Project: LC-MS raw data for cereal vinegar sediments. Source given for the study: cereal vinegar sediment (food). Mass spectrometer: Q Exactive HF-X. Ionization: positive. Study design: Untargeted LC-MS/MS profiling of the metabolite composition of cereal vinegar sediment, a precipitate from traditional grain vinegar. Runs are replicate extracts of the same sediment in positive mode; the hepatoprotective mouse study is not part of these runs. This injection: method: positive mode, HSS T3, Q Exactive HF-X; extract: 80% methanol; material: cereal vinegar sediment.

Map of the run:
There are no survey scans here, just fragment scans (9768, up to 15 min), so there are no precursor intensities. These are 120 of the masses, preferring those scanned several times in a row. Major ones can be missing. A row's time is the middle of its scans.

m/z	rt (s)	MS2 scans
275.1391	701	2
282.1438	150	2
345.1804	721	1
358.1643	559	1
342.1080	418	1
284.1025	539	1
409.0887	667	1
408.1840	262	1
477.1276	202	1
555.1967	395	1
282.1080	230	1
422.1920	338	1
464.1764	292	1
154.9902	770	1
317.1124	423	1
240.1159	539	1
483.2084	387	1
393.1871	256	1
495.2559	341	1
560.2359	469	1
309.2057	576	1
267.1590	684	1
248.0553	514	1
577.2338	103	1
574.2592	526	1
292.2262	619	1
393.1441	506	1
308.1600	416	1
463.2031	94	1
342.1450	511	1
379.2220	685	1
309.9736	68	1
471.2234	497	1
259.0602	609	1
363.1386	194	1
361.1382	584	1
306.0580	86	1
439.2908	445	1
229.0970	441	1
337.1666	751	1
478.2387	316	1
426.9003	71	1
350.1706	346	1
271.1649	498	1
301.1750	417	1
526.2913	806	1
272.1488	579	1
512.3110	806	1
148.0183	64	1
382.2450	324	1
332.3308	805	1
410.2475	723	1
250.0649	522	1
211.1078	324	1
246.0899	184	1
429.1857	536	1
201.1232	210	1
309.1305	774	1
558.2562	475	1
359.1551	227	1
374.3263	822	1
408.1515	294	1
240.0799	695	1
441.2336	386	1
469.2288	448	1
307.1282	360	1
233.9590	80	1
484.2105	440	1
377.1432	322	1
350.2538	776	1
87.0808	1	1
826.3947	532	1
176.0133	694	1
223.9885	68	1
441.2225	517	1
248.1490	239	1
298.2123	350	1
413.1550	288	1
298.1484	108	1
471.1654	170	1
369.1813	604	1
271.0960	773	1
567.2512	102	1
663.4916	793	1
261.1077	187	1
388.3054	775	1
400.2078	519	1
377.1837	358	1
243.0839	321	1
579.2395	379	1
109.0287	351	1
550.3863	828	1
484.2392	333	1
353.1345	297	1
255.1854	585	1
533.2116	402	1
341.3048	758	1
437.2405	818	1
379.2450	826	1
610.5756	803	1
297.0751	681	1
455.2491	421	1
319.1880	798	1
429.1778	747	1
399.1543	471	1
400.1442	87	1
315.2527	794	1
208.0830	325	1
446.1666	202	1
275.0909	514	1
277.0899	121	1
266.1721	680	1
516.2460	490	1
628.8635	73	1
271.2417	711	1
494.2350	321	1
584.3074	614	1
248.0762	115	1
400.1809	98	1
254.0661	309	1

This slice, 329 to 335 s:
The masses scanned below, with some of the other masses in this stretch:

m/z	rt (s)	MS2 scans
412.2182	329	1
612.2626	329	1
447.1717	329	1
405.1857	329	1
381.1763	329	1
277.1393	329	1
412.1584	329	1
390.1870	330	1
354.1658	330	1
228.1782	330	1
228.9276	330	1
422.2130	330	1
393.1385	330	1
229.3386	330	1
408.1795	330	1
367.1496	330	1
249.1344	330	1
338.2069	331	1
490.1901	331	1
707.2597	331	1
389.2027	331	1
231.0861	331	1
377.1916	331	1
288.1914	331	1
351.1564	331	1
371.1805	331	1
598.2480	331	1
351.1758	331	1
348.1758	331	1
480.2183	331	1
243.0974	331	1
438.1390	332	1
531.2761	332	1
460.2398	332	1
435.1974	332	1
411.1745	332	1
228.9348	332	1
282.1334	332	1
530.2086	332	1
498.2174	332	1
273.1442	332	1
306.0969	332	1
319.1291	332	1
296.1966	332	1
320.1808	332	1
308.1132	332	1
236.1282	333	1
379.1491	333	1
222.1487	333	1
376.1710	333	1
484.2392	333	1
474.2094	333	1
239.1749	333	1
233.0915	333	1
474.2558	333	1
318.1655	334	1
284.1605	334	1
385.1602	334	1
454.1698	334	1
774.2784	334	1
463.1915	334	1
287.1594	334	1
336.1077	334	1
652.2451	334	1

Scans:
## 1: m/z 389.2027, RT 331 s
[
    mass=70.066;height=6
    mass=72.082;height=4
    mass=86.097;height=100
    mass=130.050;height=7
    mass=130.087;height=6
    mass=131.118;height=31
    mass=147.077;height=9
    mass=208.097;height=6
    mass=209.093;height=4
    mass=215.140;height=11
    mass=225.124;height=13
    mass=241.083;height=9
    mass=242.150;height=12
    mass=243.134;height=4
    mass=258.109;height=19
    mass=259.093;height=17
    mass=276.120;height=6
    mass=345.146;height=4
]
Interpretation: Likely formula C16H28N4O7 ([M+H]+, ion C16H29N4O7+).
Structure candidates for C16H28N4O7 [M+H]+, most likely first: Ile-Gln-Glu, CCC(C)C(N)C(=O)NC(CCC(N)=O)C(=O)NC(CCC(=O)O)C(=O)O 17%; Leu-Gln-Glu, CC(C)CC(N)C(=O)NC(CCC(N)=O)C(=O)NC(CCC(=O)O)C(=O)O 11%; none of these 72%
Annotated peaks: 70.066 C4H8N+; 86.097 C5H12N+; 130.050 C5H8NO3+; 130.087 C6H12NO2+; 131.118 C6H15N2O+; 147.077 C5H11N2O3+; 208.097 C11H14NO3+ (loss of C5H15N3O4); 215.140 C10H19N2O3+ (loss of C6H10N2O4); 225.124 C11H17N2O3+ (loss of C5H12N2O4); 241.083 C10H13N2O5+ (loss of C6H16N2O2); 242.150 C11H20N3O3+ (loss of C5H9NO4); 258.109 C10H16N3O5+ (loss of C6H13NO2); 259.093 C10H15N2O6+ (loss of C6H14N2O); 276.120 C10H18N3O6+ (loss of C6H11NO)

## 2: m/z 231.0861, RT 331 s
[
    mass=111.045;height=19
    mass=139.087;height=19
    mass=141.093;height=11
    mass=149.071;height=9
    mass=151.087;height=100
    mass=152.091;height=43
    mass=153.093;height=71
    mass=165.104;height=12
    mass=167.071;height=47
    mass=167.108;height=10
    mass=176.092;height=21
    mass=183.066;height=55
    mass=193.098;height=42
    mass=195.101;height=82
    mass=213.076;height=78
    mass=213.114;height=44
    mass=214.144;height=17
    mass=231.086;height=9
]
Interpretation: Tentative composition C10H15O6+. A better scan would help confirm this.

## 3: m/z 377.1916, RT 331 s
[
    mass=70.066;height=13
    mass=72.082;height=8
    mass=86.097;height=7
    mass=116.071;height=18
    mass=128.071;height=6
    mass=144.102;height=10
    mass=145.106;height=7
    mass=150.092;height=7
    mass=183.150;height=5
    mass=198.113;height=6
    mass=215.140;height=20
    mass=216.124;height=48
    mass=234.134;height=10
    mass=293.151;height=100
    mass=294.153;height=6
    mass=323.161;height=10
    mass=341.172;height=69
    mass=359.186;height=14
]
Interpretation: Likely formula C16H28N2O8 ([M+H]+, ion C16H29N2O8+). Class: Carboxylic acids and derivatives.
Structure candidates for C16H28N2O8 [M+H]+, most likely first: CC(C)C(NCC(=O)C(O)C(O)C(O)CO)C(=O)N1CCCC1C(=O)O (in silico) 9%; CC(C)C(NCC1(O)OC(CO)C(O)C1O)C(=O)N1CCCC1C(=O)O (in silico) 5%; none of these 86%
Annotated peaks: 70.066 C4H8N+; 72.082 C4H10N+; 86.097 C5H12N+; 116.071 C5H10NO2+; 128.071 C6H10NO2+; 144.102 C7H14NO2+; 150.092 C9H12NO+; 183.150 C10H19N2O+ (loss of C6H10O7); 198.113 C10H16NO3+ (loss of C6H13NO5); 215.140 C10H19N2O3+ (loss of C6H10O5); 216.124 C10H18NO4+ (loss of C6H11NO4); 234.134 C10H20NO5+ (loss of C6H9NO3); 293.151 C15H21N2O4+; 323.161 C16H23N2O5+ (loss of 3 H2O); 341.172 C16H25N2O6+ (loss of 2 H2O)

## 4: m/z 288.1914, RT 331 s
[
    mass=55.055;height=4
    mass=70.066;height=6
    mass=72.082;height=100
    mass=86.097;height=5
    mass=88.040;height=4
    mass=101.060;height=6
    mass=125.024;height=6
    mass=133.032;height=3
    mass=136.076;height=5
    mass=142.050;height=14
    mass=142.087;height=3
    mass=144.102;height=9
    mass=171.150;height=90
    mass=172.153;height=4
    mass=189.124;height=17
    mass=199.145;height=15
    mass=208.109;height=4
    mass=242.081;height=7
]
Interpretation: Likely formula C13H25N3O4 ([M+H]+, ion C13H26N3O4+).
Annotated peaks: 70.066 C4H8N+; 72.082 C4H10N+; 86.097 C5H12N+; 101.060 C5H9O2+ (loss of C8H17N3O2); 125.024 C6H5O3+; 136.076 C8H10NO+; 142.050 C6H8NO3+ (loss of C7H18N2O); 144.102 C7H14NO2+ (loss of C6H12N2O2); 171.150 C9H19N2O+ (loss of C4H7NO3); 189.124 C8H17N2O3+ (loss of C5H9NO); 199.145 C10H19N2O2+ (loss of C3H7NO2)

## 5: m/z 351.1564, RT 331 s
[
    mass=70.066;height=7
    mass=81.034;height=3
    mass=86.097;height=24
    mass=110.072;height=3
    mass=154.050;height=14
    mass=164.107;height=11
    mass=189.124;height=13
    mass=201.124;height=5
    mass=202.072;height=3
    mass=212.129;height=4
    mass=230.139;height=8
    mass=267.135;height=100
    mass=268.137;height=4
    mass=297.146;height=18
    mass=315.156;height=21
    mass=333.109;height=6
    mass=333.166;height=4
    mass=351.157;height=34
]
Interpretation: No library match. Formula: undetermined. Low-mass fragments fit 164.107 C10H14NO+, 154.050 C7H8NO3+, 86.097 C5H12N+, 70.066 C4H8N+.

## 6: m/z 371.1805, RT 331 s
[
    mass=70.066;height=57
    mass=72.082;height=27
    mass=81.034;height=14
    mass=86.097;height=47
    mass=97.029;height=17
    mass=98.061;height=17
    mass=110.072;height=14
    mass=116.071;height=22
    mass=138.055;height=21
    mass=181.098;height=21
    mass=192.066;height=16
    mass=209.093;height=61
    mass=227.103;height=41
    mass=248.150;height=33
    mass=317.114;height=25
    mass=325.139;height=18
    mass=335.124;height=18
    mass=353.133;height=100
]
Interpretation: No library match. Formula: undetermined. Precursor loses C2H6O to 325.139. Low-mass fragments fit 138.055 C7H8NO2+, 116.071 C5H10NO2+, 110.072 C5H8N3+, 98.061 C5H8NO+, 97.029 C5H5O2+, 86.097 C5H12N+, 72.082 C4H10N+, 70.066 C4H8N+.

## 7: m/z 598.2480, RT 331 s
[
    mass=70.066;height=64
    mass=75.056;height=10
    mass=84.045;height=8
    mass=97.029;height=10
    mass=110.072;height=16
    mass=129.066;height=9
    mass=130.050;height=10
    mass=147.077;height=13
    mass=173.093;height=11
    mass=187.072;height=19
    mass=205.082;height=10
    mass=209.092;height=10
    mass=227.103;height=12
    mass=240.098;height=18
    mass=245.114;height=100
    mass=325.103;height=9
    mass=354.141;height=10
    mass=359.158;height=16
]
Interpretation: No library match. Formula: undetermined. Low-mass fragments fit 173.093 C7H13N2O3+, 147.077 C5H11N2O3+, 130.050 C5H8NO3+, 129.066 C5H9N2O2+, 110.072 C5H8N3+, 97.029 C5H5O2+, 84.045 C4H6NO+, 75.056 C2H7N2O+.

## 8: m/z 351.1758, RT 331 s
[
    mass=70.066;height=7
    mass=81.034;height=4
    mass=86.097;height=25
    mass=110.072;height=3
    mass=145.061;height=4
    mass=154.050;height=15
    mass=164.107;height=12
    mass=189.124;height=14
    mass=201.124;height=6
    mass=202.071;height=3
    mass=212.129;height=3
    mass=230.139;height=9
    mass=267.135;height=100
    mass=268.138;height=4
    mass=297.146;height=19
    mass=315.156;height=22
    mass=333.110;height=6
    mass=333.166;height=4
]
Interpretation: Likely formula C14H26N2O8 ([M+H]+, ion C14H27N2O8+). Class: Carboxylic acids and derivatives.
Structure candidates for C14H26N2O8 [M+H]+, most likely first: CC(C)CC(NCC(=O)C(O)C(O)C(O)CO)C(=O)NCC(=O)O (in silico) 10%; CC(C)CC(NC(C=O)C(O)C(O)C(O)CO)C(=O)NCC(=O)O (in silico) 3%; none of these 87%
Annotated peaks: 70.066 C4H8N+; 86.097 C5H12N+; 154.050 C7H8NO3+; 164.107 C10H14NO+; 189.124 C8H17N2O3+ (loss of C6H10O5); 201.124 C9H17N2O3+ (loss of C5H10O5); 230.139 C11H20NO4+ (loss of C3H7NO4); 267.135 C13H19N2O4+; 297.146 C14H21N2O5+ (loss of 3 H2O); 315.156 C14H23N2O6+ (loss of 2 H2O)

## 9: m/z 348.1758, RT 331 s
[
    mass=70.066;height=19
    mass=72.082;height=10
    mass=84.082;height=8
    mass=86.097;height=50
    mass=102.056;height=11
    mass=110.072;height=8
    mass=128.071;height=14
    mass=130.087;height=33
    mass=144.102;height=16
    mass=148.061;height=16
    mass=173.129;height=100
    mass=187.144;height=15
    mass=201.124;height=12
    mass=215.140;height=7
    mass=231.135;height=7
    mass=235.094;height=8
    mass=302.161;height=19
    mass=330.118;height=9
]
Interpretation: Likely formula C14H25N3O7 ([M+H]+, ion C14H26N3O7+).
Annotated peaks: 70.066 C4H8N+; 72.082 C4H10N+; 84.082 C5H10N+; 86.097 C5H12N+; 102.056 C4H8NO2+; 110.072 C5H8N3+; 128.071 C6H10NO2+; 130.087 C6H12NO2+; 144.102 C7H14NO2+; 148.061 C5H10NO4+; 173.129 C8H17N2O2+ (loss of C6H9NO5); 187.144 C9H19N2O2+ (loss of C5H7NO5); 201.124 C9H17N2O3+ (loss of C5H9NO4); 215.140 C10H19N2O3+ (loss of C4H7NO4); 231.135 C10H19N2O4+ (loss of C4H7NO3); 235.094 C8H15N2O6+ (loss of C6H11NO)

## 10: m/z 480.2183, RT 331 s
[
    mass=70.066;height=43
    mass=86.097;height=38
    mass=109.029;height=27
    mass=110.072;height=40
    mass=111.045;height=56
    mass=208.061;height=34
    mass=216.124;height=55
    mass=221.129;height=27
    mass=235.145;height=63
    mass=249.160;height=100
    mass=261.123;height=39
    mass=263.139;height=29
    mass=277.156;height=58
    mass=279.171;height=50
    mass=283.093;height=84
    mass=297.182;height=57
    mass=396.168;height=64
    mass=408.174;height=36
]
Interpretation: Tentative composition C19H34N3O11+. Another ion of the same compound would help confirm this.
Annotated peaks: 70.066 C4H8N+; 86.097 C5H12N+; 109.029 C6H5O2+; 110.072 C5H8N3+; 111.045 C6H7O2+; 208.061 C10H10NO4+; 216.124 C10H18NO4+; 221.129 C12H17N2O2+; 235.145 C13H19N2O2+; 249.160 C14H21N2O2+; 279.171 C15H23N2O3+; 297.182 C15H25N2O4+ (loss of C4H9NO7)

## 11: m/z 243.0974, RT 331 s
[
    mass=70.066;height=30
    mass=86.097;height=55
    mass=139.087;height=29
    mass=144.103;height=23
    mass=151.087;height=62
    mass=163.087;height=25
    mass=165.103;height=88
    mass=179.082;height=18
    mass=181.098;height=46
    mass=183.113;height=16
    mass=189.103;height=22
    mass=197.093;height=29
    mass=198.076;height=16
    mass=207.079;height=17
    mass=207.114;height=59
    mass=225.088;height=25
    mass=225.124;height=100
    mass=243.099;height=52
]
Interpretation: Composition C10H15N2O5+; not identified further.
Annotated peaks: 70.066 C4H8N+ (loss of C6H7NO5); 86.097 C5H12N+ (loss of C5H3NO5); 139.087 C7H11N2O+ (loss of C3H4O4); 144.103 C7H14NO2+ (loss of C3HNO3); 151.087 C8H11N2O+ (loss of C2H4O4); 163.087 C9H11N2O+ (loss of CH4O4); 165.103 C9H13N2O+ (loss of CH2O4); 179.082 C9H11N2O2+ (loss of CH2O2 + H2O); 181.098 C9H13N2O2+ (loss of CH2O3); 197.093 C9H13N2O3+ (loss of CH2O2); 225.088 C10H13N2O4+ (loss of H2O); 243.099 C10H15N2O5+ precursor

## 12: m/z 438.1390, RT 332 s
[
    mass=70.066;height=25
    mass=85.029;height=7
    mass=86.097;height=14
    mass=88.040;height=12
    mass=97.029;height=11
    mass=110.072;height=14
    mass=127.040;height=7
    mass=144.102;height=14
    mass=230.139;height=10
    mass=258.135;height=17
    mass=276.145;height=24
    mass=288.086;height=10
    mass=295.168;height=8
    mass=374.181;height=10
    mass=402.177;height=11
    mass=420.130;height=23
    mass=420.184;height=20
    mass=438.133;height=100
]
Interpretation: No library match. Formula: undetermined. Precursor loses H2O to 420.130. Low-mass fragments fit 144.102 C7H14NO2+, 127.040 C6H7O3+, 110.072 C5H8N3+, 97.029 C5H5O2+, 88.040 C3H6NO2+, 86.097 C5H12N+, 85.029 C4H5O2+.

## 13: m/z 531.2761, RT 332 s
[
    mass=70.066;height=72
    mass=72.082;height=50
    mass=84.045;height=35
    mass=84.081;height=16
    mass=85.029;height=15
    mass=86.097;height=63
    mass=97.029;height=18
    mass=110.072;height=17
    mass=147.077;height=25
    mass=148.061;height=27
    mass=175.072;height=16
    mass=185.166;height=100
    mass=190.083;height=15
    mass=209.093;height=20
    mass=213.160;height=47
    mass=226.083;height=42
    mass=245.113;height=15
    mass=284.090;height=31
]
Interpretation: Tentative composition C22H39N6O9+. This spectrum alone may not be enough to confirm it.
Annotated peaks: 70.066 C4H8N+; 72.082 C4H10N+; 84.045 C4H6NO+; 84.081 C5H10N+; 85.029 C4H5O2+; 86.097 C5H12N+; 97.029 C5H5O2+; 110.072 C5H8N3+; 147.077 C5H11N2O3+; 148.061 C5H10NO4+; 175.072 C6H11N2O4+; 185.166 C10H21N2O+; 190.083 C6H12N3O4+; 209.093 C10H13N2O3+; 213.160 C11H21N2O2+; 226.083 C9H12N3O4+

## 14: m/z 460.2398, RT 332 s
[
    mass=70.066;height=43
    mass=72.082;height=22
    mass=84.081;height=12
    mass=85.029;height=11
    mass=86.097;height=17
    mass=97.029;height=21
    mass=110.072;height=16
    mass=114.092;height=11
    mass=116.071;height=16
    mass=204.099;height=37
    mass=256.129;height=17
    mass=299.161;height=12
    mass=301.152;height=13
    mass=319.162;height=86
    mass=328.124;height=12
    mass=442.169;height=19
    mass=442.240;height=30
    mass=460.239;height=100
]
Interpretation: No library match. Formula: undetermined. Low-mass fragments fit 116.071 C5H10NO2+, 114.092 C6H12NO+, 110.072 C5H8N3+, 97.029 C5H5O2+, 86.097 C5H12N+, 85.029 C4H5O2+, 84.081 C5H10N+, 72.082 C4H10N+.

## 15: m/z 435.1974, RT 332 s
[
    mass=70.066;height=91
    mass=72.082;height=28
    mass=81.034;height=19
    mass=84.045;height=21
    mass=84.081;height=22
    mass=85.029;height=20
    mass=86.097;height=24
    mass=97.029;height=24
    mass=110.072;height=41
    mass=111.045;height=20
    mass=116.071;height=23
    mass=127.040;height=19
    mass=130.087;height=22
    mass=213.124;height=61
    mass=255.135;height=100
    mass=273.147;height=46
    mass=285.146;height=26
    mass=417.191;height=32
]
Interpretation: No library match. Ranked ion formulas (unconfirmed): C19H27N6O6+, score 0.10. Precursor loses C6H10O5 to 273.147, C6H12O6 to 255.135. Low-mass fragments fit 130.087 C6H12NO2+, 127.040 C6H7O3+, 116.071 C5H10NO2+, 111.045 C6H7O2+, 110.072 C5H8N3+, 97.029 C5H5O2+, 86.097 C5H12N+, 85.029 C4H5O2+, 84.081 C5H10N+, 84.045 C4H6NO+, 81.034 C5H5O+, 70.066 C4H8N+.

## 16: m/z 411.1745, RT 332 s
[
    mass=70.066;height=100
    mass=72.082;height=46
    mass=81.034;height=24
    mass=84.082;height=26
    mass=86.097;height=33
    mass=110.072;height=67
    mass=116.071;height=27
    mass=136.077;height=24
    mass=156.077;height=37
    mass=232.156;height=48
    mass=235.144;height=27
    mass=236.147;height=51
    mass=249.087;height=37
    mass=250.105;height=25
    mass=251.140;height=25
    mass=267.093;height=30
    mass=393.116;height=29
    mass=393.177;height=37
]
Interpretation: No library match. Formula: undetermined. Precursor loses C6H8O6 to 235.144. Low-mass fragments fit 156.077 C6H10N3O2+, 136.077 C8H10NO+, 116.071 C5H10NO2+, 110.072 C5H8N3+, 84.082 C5H10N+, 81.034 C5H5O+, 72.082 C4H10N+, 70.066 C4H8N+.

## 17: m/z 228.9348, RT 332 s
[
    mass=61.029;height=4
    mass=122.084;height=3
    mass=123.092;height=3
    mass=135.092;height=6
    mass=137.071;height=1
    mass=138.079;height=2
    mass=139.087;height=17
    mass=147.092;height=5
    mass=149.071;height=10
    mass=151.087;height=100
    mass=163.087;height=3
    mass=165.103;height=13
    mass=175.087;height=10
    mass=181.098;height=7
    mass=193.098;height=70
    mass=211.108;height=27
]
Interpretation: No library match. Formula: undetermined.

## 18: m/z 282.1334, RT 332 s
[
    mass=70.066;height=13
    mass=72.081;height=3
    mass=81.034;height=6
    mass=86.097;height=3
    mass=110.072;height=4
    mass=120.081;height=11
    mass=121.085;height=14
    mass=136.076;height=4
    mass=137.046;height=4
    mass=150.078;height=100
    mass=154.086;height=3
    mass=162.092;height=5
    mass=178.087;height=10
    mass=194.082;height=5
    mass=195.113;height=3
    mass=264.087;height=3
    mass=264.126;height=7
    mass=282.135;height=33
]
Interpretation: Composition C14H20NO5+; not identified further. A better scan would help confirm this. Much of the strong signal is not assigned to this ion.

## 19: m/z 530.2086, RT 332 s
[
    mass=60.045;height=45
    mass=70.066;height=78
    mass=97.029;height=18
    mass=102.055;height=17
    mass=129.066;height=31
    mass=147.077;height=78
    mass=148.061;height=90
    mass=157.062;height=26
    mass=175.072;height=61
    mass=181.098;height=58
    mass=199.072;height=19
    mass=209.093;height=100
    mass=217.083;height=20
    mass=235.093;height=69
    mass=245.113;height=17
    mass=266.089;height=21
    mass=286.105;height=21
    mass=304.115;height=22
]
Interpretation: Likely formula C21H31N5O11 ([M+H]+, ion C21H32N5O11+).
Annotated peaks: 60.045 C2H6NO+; 70.066 C4H8N+; 97.029 C5H5O2+; 102.055 C4H8NO2+; 129.066 C5H9N2O2+; 147.077 C5H11N2O3+; 148.061 C5H10NO4+; 157.062 C6H9N2O3+; 175.072 C6H11N2O4+; 181.098 C9H13N2O2+; 199.072 C8H11N2O4+; 209.093 C10H13N2O3+; 217.083 C8H13N2O5+; 235.093 C8H15N2O6+; 245.113 C10H17N2O5+; 286.105 C11H16N3O6+; 304.115 C11H18N3O7+

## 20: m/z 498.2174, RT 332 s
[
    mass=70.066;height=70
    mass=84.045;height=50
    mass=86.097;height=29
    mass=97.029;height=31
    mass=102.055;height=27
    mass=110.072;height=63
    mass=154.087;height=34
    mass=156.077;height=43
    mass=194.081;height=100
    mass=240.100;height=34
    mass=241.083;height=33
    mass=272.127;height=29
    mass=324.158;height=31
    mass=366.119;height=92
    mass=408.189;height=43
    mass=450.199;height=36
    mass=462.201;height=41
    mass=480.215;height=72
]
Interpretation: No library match. Formula: undetermined. Low-mass fragments fit 156.077 C6H10N3O2+, 154.087 C8H12NO2+, 110.072 C5H8N3+, 102.055 C4H8NO2+, 97.029 C5H5O2+, 86.097 C5H12N+, 84.045 C4H6NO+, 70.066 C4H8N+.

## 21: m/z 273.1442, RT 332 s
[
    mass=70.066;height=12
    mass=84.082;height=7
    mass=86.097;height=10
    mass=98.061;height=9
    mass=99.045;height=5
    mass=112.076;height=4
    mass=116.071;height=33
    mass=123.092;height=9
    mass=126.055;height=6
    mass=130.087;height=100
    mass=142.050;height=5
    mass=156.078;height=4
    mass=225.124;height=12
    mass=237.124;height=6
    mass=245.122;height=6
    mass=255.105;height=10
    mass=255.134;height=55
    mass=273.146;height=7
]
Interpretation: Likely formula C12H20N2O5 ([M+H]+, ion C12H21N2O5+). Class: Carboxylic acids and derivatives.
Annotated peaks: 70.066 C4H8N+; 84.082 C5H10N+ (loss of C7H11NO5); 86.097 C5H12N+ (loss of C7H9NO5); 98.061 C5H8NO+ (loss of C7H13NO4); 99.045 C5H7O2+ (loss of C7H14N2O3); 116.071 C5H10NO2+ (loss of C7H11NO3); 123.092 C7H11N2+ (loss of C5H10O5); 126.055 C6H8NO2+ (loss of C6H13NO3); 130.087 C6H12NO2+ (loss of C6H9NO3); 142.050 C6H8NO3+ (loss of C6H13NO2); 225.124 C11H17N2O3+ (loss of CH4O2); 237.124 C12H17N2O3+ (loss of 2 H2O); 273.146 C12H21N2O5+ precursor

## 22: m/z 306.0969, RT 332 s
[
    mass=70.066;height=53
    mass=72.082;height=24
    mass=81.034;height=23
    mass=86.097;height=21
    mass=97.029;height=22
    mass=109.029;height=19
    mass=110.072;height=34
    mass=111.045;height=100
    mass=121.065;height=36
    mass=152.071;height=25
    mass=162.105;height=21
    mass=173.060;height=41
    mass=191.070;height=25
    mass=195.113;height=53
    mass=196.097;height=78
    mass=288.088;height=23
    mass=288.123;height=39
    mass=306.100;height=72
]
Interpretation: Composition C15H16NO6+; not identified further.
Annotated peaks: 70.066 C4H8N+; 72.082 C4H10N+; 81.034 C5H5O+; 97.029 C5H5O2+; 109.029 C6H5O2+ (loss of C9H11NO4); 111.045 C6H7O2+ (loss of C9H9NO4); 121.065 C8H9O+ (loss of C7H7NO5); 152.071 C8H10NO2+ (loss of C7H6O4); 162.105 C11H14O+•; 173.060 C11H9O2+ (loss of C4H7NO4); 288.088 C15H14NO5+ (loss of H2O); 306.100 C15H16NO6+ precursor

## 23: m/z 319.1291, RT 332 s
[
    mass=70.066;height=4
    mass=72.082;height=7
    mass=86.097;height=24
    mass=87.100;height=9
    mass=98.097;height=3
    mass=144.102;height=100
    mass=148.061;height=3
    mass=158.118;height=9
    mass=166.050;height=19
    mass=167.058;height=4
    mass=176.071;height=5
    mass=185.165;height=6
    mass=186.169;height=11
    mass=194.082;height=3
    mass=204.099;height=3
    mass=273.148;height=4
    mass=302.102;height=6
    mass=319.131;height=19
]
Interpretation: Tentative composition C16H19N2O5+. A better scan would help confirm this.
Annotated peaks: 70.066 C4H8N+; 72.082 C4H10N+; 86.097 C5H12N+; 144.102 C7H14NO2+ (loss of C9H5NO3); 166.050 C8H8NO3+ (loss of C8H11NO2); 176.071 C10H10NO2+ (loss of C6H9NO3); 319.131 C16H19N2O5+ precursor

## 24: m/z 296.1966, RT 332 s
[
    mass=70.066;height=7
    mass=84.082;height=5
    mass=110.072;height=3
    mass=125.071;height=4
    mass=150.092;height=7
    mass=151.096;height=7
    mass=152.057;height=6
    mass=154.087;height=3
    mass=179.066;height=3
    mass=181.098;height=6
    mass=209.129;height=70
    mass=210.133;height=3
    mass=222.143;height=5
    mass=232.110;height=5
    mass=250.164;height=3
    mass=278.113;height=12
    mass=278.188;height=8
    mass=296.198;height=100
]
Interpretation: Ion C15H26N3O3+; neutral C15H25N3O3, RDBE 5; structure open.
Annotated peaks: 70.066 C4H8N+; 84.082 C5H10N+; 110.072 C5H8N3+ (loss of C10H18O3); 125.071 C6H9N2O+ (loss of C9H17NO2); 150.092 C9H12NO+ (loss of C6H14N2O2); 154.087 C8H12NO2+ (loss of C7H14N2O); 181.098 C9H13N2O2+ (loss of C6H13NO); 209.129 C11H17N2O2+ (loss of C4H9NO); 278.188 C15H24N3O2+ (loss of H2O); 296.198 C15H26N3O3+ precursor

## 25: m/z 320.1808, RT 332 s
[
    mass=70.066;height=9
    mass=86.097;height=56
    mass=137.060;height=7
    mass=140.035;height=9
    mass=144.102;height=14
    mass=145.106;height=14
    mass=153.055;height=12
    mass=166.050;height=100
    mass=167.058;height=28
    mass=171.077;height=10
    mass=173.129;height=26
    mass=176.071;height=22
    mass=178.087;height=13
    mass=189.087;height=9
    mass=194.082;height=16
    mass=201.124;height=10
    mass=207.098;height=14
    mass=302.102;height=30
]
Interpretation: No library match. Formula: undetermined. Low-mass fragments fit 173.129 C8H17N2O2+, 171.077 C7H11N2O3+, 144.102 C7H14NO2+, 86.097 C5H12N+, 70.066 C4H8N+.

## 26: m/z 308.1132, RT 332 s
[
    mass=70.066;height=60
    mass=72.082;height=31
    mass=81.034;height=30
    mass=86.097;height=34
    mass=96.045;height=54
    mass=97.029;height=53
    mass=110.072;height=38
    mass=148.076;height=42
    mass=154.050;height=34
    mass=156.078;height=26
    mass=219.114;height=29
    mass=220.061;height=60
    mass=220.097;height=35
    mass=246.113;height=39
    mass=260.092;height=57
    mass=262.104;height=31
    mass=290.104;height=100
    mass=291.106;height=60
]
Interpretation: Tentative composition C15H18NO6+.
Annotated peaks: 70.066 C4H8N+; 72.082 C4H10N+; 81.034 C5H5O+; 86.097 C5H12N+; 96.045 C5H6NO+; 97.029 C5H5O2+; 148.076 C9H10NO+ (loss of C6H8O5); 154.050 C7H8NO3+ (loss of C8H10O3); 220.061 C11H10NO4+ (loss of C4H8O2); 246.113 C14H16NO3+ (loss of CH2O3); 260.092 C14H14NO4+ (loss of CH4O2); 290.104 C15H16NO5+ (loss of H2O)

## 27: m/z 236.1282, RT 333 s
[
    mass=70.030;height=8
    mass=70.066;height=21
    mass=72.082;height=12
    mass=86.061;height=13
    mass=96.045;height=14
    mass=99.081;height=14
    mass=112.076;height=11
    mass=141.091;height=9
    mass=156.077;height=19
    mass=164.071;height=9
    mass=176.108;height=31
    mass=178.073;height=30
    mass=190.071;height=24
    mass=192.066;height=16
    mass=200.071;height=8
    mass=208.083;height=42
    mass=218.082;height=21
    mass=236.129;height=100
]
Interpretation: Tentative composition C13H18NO3+.
Annotated peaks: 70.030 C3H4NO+ (loss of C10H14O2); 70.066 C4H8N+ (loss of C9H10O3); 72.082 C4H10N+ (loss of C9H8O3); 86.061 C4H8NO+ (loss of C9H10O2); 96.045 C5H6NO+ (loss of C8H12O2); 99.081 C6H11O+ (loss of C7H7NO2); 112.076 C6H10NO+ (loss of C7H8O2); 141.091 C8H13O2+ (loss of C5H5NO); 164.071 C9H10NO2+ (loss of C4H8O); 176.108 C11H14NO+ (loss of C2H4O2); 192.066 C10H10NO3+ (loss of C3H8); 236.129 C13H18NO3+ precursor

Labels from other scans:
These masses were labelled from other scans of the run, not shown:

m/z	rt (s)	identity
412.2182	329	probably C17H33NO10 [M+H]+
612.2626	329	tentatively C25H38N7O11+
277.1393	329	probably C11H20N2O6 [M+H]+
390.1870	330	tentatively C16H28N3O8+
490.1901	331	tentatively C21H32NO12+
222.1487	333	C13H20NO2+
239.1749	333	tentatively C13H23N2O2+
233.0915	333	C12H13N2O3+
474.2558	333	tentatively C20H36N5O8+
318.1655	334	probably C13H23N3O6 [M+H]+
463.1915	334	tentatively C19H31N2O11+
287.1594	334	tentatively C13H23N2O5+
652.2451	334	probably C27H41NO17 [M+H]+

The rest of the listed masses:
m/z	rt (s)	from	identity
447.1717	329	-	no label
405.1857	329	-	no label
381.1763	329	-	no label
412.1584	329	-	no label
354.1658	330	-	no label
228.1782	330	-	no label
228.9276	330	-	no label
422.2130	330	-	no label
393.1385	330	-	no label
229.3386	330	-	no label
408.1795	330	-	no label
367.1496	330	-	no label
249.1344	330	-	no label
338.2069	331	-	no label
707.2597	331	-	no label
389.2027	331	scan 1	probably C16H28N4O7 [M+H]+
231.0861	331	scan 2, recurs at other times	tentatively C10H15O6+ (perhaps background, or a peak's tail)
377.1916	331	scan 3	probably C16H28N2O8 [M+H]+
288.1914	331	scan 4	probably C13H25N3O4 [M+H]+
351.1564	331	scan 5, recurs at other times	no label (perhaps background, or a peak's tail)
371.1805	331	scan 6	no label
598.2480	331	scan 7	no label
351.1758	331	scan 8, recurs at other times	probably C14H26N2O8 [M+H]+ (perhaps background, or a peak's tail)
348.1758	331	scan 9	probably C14H25N3O7 [M+H]+
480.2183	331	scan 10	tentatively C19H34N3O11+
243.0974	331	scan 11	C10H15N2O5+
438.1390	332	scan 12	no label
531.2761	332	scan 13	tentatively C22H39N6O9+
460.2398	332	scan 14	no label
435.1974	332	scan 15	no label
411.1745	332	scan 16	no label
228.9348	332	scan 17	no label
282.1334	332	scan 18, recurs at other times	probably C14H20NO5+ (the spectrum may be mixed) (perhaps background, or a peak's tail)
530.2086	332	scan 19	probably C21H31N5O11 [M+H]+
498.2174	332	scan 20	no label
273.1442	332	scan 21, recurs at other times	probably C12H20N2O5 [M+H]+ (perhaps background, or a peak's tail)
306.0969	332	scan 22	C15H16NO6+
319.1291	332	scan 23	tentatively C16H19N2O5+
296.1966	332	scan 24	C15H26N3O3+
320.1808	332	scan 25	no label
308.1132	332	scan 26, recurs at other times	tentatively C15H18NO6+ (perhaps background, or a peak's tail)
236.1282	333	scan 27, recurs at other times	tentatively C13H18NO3+ (perhaps background, or a peak's tail)
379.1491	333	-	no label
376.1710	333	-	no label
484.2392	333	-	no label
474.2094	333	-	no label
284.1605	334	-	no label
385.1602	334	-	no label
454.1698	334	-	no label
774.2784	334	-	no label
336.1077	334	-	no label